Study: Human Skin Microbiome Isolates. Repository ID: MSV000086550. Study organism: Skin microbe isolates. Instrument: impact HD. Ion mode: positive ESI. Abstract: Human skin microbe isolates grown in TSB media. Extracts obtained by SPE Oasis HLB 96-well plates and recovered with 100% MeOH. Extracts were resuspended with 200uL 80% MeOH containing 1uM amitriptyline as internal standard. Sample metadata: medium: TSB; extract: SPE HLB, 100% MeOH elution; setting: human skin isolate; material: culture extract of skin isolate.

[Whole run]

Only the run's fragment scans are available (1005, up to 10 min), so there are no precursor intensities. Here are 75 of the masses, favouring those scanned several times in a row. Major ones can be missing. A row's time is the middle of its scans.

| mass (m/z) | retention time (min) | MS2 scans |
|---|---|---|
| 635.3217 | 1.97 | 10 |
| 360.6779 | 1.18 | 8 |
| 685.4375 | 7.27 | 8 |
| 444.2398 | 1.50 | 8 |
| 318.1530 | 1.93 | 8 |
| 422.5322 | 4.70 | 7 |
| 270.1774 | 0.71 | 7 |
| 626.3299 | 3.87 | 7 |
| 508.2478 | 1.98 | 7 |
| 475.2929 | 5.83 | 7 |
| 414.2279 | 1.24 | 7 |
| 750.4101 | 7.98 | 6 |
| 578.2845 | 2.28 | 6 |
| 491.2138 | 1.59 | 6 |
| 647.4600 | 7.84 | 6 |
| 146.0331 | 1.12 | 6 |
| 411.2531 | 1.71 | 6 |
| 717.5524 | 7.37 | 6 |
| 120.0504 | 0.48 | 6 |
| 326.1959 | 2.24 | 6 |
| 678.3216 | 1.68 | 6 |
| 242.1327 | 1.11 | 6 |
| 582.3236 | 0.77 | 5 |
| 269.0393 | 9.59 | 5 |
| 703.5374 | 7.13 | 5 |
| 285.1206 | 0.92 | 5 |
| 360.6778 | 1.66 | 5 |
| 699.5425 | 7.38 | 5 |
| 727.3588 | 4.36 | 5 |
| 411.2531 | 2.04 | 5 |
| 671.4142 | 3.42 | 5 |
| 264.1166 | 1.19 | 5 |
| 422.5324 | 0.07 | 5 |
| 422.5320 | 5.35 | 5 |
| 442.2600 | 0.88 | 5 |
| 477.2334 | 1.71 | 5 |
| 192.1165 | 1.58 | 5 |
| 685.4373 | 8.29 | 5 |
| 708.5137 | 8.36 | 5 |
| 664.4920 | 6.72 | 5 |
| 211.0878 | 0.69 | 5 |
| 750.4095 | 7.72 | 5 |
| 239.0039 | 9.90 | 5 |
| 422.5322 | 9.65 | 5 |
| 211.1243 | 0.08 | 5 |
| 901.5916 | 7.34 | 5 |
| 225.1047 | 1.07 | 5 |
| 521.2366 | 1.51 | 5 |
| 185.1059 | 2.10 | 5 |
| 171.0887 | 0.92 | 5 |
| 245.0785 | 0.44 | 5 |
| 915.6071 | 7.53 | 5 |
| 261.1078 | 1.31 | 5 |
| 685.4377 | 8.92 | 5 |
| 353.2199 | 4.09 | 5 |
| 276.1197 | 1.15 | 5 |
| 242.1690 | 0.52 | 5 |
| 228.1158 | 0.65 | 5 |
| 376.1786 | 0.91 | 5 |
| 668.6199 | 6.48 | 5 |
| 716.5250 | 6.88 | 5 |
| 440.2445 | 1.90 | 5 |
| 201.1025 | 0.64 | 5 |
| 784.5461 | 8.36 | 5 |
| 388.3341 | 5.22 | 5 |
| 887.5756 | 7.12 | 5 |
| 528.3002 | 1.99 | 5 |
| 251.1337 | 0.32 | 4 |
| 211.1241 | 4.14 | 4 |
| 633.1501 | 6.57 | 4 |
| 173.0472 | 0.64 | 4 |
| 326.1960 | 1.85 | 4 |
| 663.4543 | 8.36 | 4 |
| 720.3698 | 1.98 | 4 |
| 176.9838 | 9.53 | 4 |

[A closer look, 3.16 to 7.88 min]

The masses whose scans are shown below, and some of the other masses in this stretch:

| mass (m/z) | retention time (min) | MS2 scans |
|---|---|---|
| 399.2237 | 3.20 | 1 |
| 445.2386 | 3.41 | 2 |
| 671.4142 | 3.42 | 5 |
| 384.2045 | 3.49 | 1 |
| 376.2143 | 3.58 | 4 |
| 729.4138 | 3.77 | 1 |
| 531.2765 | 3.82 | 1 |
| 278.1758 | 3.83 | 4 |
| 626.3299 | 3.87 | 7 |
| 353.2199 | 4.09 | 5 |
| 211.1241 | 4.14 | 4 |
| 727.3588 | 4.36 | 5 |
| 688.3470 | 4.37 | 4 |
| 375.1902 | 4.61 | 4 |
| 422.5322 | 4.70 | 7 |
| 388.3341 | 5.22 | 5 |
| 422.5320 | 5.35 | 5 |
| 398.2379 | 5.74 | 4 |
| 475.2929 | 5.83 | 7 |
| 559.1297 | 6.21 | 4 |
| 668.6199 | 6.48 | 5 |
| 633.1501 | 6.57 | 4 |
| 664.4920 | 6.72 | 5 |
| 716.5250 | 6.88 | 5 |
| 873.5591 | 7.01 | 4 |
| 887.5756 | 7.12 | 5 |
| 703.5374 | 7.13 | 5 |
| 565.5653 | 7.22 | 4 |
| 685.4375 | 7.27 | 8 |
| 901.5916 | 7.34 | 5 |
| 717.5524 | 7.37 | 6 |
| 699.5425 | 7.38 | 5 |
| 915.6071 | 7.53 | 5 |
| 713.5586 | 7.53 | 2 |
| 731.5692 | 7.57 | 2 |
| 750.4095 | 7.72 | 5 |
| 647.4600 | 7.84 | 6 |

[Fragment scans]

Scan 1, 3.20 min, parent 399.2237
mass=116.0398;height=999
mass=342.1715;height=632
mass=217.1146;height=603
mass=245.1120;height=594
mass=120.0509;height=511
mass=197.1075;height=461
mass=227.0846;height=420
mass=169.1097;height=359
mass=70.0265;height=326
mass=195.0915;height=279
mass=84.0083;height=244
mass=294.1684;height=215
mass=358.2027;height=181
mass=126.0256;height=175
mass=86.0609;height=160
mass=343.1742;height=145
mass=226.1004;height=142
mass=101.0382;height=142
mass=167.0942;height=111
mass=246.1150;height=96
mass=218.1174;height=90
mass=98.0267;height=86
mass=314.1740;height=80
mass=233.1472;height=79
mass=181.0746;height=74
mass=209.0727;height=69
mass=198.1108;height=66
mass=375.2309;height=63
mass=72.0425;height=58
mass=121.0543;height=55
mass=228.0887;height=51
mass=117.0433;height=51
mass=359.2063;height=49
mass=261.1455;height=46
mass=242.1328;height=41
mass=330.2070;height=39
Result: Low-mass fragments fit 101.0382 C8H5+, 84.0083 C3H2NO2+.

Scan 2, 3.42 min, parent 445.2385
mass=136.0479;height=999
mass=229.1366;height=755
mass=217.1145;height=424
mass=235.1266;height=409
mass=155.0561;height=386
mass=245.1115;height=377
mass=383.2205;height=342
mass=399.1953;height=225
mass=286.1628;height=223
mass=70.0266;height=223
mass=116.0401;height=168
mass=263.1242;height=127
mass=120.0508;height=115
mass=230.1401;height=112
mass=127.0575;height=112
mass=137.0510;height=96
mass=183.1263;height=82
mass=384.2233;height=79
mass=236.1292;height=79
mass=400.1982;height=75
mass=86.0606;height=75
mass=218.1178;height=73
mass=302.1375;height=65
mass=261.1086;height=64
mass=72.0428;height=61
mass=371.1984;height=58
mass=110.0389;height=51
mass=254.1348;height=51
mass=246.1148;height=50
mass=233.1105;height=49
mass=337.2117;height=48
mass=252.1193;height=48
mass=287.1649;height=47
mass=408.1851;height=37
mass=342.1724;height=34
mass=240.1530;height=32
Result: Reads as magnesium adduct ion (MgC17H38N2O8Na+).

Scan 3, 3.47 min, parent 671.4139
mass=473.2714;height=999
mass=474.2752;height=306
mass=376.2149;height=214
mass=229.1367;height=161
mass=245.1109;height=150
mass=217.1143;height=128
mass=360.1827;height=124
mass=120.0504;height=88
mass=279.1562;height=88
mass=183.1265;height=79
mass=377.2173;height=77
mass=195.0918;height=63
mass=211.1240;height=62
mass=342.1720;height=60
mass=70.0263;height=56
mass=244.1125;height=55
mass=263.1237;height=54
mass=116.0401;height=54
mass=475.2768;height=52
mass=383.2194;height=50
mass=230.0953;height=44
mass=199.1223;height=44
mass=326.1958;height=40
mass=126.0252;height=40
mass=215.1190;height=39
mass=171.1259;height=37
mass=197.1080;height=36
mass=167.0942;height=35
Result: Ion formula probably C35H55N6O7+. This spectrum alone may not be enough to confirm it.
Assigned peaks: m/z 195.0918 C13H11N2+ | m/z 199.1223 C13H15N2+ | m/z 244.1125 C18H14N+ | m/z 245.1109 C8H15N5O4+• | m/z 263.1237 C10H19N2O6+ | m/z 279.1562 C12H19N6O2+ | m/z 326.1958 C17H28NO5+ | m/z 342.1720 C21H20N5+ | m/z 360.1827 C21H22N5O+ | m/z 376.2149 C24H28N2O2+• | m/z 383.2194 C20H27N6O2+ | m/z 473.2714 C20H37N6O7+

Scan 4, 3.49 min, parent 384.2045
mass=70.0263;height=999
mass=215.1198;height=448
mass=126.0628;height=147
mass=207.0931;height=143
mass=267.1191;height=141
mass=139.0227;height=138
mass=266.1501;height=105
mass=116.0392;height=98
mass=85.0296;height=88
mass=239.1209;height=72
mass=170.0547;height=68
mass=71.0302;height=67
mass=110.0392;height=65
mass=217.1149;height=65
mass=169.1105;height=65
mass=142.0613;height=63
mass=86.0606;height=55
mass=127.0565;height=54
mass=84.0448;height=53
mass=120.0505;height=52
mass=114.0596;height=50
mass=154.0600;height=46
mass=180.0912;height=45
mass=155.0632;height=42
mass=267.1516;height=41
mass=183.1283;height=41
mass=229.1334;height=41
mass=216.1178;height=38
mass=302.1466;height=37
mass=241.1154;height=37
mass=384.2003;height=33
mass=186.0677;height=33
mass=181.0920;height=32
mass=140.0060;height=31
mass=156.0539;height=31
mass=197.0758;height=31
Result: Low-mass fragments fit 142.0613 C5H8N3O2+, 86.0606 C4H8NO+, 84.0448 C4H6NO+.

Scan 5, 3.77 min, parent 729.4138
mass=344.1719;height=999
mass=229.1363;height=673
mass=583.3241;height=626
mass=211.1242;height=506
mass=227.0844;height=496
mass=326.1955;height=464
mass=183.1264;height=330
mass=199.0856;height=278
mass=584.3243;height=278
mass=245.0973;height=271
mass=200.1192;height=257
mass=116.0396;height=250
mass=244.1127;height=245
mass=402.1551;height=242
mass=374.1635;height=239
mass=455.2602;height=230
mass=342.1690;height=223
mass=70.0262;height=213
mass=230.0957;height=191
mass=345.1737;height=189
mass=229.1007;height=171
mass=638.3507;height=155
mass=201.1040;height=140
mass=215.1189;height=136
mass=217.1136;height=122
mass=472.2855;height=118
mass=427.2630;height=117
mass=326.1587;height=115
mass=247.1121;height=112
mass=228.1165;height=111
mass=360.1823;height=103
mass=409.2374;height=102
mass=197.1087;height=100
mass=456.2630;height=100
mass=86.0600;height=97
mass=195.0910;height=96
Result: Precursor loses C3H9NO2 to 638.3507. Low-mass fragments fit 86.0600 C4H8NO+.

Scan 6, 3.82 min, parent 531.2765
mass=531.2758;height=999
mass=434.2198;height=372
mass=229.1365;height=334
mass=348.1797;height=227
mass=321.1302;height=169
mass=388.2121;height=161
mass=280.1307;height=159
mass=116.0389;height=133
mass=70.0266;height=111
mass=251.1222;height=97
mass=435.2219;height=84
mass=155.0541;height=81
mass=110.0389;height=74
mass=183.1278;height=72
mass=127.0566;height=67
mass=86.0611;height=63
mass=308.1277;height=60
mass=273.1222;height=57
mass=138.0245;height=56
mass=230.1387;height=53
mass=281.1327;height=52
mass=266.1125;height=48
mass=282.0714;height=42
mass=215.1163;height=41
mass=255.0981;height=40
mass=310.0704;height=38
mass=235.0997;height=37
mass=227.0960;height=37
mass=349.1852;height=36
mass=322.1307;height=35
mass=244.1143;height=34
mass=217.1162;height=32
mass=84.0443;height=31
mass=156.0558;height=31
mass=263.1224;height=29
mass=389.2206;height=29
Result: Low-mass fragments fit 84.0443 C4H6NO+.

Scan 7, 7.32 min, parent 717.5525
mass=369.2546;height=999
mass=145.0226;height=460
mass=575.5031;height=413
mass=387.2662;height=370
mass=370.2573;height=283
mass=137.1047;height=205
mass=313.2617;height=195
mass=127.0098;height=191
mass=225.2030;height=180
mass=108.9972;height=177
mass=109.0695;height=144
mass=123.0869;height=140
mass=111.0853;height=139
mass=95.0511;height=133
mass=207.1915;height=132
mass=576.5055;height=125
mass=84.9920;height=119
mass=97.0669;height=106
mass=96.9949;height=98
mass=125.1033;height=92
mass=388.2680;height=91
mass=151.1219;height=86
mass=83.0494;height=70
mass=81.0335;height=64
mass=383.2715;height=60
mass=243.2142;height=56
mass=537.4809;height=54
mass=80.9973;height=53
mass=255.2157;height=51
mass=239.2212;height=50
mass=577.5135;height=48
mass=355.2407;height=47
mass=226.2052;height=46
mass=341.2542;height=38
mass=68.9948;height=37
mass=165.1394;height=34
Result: Low-mass fragments fit 83.0494 C5H7O+, 81.0335 C5H5O+.

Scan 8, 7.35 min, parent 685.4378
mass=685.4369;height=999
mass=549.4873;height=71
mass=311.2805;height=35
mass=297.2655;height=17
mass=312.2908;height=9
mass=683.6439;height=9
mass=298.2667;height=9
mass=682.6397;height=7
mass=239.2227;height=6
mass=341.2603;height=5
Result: Ion formula probably C37H67O7P2+. A better scan would help confirm this.

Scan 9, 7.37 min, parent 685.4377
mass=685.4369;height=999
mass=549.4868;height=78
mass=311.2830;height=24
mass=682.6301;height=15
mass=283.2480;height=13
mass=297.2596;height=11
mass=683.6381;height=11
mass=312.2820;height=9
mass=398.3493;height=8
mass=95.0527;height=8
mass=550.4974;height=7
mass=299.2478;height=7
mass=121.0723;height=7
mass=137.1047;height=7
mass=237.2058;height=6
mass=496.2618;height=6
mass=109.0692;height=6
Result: Ion formula probably C37H67O7P2+. A better scan would help confirm this.
Assigned peaks: m/z 312.2820 C23H36+• | m/z 549.4868 C35H65O4+ | m/z 685.4369 C37H67O7P2+ (precursor)

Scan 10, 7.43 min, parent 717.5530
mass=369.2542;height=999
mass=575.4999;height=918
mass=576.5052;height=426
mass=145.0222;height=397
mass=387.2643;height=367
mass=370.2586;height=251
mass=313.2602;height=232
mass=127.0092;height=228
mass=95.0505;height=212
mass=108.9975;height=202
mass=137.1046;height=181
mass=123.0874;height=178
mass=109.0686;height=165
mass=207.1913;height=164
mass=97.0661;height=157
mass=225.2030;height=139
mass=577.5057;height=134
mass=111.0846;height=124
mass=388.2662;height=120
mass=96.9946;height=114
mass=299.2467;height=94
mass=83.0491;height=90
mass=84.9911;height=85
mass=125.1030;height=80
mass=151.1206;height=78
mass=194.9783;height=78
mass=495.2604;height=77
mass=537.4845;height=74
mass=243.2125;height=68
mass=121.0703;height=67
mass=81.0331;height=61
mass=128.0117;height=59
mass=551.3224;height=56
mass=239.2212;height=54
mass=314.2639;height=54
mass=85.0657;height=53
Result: Low-mass fragments fit 83.0491 C5H7O+, 81.0331 C5H5O+.

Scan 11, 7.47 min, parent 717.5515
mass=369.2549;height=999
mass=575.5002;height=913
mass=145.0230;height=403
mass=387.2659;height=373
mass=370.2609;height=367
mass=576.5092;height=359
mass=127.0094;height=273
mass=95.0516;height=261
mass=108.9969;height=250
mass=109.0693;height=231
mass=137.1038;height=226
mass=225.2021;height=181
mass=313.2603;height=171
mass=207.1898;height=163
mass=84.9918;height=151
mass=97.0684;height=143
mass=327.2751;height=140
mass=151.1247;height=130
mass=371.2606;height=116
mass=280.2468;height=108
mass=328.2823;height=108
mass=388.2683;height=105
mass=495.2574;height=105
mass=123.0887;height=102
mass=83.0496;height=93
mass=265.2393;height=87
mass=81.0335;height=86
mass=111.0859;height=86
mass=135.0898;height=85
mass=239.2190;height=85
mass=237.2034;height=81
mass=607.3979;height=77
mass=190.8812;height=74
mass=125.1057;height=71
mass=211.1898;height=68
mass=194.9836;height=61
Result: Low-mass fragments fit 83.0496 C5H7O+, 81.0335 C5H5O+.

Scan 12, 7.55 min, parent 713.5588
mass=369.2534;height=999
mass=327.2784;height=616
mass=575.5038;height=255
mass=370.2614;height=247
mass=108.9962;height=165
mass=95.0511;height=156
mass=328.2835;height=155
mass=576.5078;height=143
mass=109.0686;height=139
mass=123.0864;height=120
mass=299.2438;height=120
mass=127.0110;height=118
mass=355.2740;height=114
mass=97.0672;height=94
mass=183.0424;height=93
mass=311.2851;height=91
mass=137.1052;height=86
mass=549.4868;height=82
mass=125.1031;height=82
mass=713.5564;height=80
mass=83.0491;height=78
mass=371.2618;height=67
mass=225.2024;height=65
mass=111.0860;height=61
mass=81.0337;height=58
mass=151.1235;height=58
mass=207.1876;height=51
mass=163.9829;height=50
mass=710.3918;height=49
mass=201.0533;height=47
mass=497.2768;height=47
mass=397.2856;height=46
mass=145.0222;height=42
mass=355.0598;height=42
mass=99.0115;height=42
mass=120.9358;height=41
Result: Low-mass fragments fit 151.1235 C9H15N2+, 83.0491 C5H7O+, 81.0337 C5H5O+.

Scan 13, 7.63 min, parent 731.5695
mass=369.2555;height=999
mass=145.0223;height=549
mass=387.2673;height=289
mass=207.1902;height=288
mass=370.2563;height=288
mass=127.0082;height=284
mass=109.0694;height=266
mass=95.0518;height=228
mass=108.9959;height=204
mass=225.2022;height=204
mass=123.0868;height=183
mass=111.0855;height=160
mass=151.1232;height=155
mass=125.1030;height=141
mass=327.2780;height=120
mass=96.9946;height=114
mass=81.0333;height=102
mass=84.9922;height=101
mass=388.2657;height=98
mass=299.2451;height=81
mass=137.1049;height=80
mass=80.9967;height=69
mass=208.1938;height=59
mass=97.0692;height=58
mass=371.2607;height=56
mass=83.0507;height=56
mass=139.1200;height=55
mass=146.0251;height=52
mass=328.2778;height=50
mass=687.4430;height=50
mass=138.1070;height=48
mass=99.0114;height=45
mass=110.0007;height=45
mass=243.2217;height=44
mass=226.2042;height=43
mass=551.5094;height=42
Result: Low-mass fragments fit 151.1232 C9H15N2+, 81.0333 C5H5O+.

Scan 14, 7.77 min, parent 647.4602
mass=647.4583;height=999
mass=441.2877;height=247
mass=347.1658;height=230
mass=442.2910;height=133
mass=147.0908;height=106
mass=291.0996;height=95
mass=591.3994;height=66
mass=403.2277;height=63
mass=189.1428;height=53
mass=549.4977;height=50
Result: Composition C42H64O3P+; not identified further. A better scan would help confirm this.

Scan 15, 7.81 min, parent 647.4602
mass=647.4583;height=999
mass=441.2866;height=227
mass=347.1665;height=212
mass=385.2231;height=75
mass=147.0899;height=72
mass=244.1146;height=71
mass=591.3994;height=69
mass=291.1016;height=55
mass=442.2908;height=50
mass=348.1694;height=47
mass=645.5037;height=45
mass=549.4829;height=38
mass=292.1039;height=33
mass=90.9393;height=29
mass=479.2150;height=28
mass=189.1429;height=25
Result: Composition C42H64O3P+; not identified further. A better scan would help confirm this.

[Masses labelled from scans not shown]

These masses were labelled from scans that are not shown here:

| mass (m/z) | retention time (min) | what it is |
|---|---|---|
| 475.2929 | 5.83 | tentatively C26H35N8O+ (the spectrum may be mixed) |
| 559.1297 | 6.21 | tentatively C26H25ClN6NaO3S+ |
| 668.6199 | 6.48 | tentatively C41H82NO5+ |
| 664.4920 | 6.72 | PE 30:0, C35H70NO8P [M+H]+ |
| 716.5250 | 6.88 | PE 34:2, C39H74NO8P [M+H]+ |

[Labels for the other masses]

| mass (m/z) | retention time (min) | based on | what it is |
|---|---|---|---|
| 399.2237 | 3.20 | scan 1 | unknown |
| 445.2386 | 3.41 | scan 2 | probably a magnesium adduct ion |
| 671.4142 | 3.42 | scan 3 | tentatively C35H55N6O7+ |
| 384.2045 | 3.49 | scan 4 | unknown |
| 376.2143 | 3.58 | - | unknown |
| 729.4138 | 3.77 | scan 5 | unknown |
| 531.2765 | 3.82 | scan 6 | unknown |
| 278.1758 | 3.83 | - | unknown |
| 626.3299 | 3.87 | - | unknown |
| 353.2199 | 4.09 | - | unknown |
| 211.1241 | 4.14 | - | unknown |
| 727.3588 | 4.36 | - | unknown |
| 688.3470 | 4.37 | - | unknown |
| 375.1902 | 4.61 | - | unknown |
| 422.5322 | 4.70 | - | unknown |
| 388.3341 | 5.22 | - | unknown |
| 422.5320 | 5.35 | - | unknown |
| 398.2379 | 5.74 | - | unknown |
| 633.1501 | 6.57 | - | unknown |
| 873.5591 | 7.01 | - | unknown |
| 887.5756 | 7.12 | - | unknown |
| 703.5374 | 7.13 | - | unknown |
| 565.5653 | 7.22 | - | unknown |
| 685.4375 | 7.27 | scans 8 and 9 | tentatively C37H67O7P2+ |
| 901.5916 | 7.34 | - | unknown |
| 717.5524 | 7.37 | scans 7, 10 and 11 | unknown |
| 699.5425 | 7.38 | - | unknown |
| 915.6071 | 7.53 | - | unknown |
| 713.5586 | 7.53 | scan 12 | unknown |
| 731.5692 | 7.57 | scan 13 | unknown |
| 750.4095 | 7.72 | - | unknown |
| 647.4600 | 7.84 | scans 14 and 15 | probably C42H64O3P+ |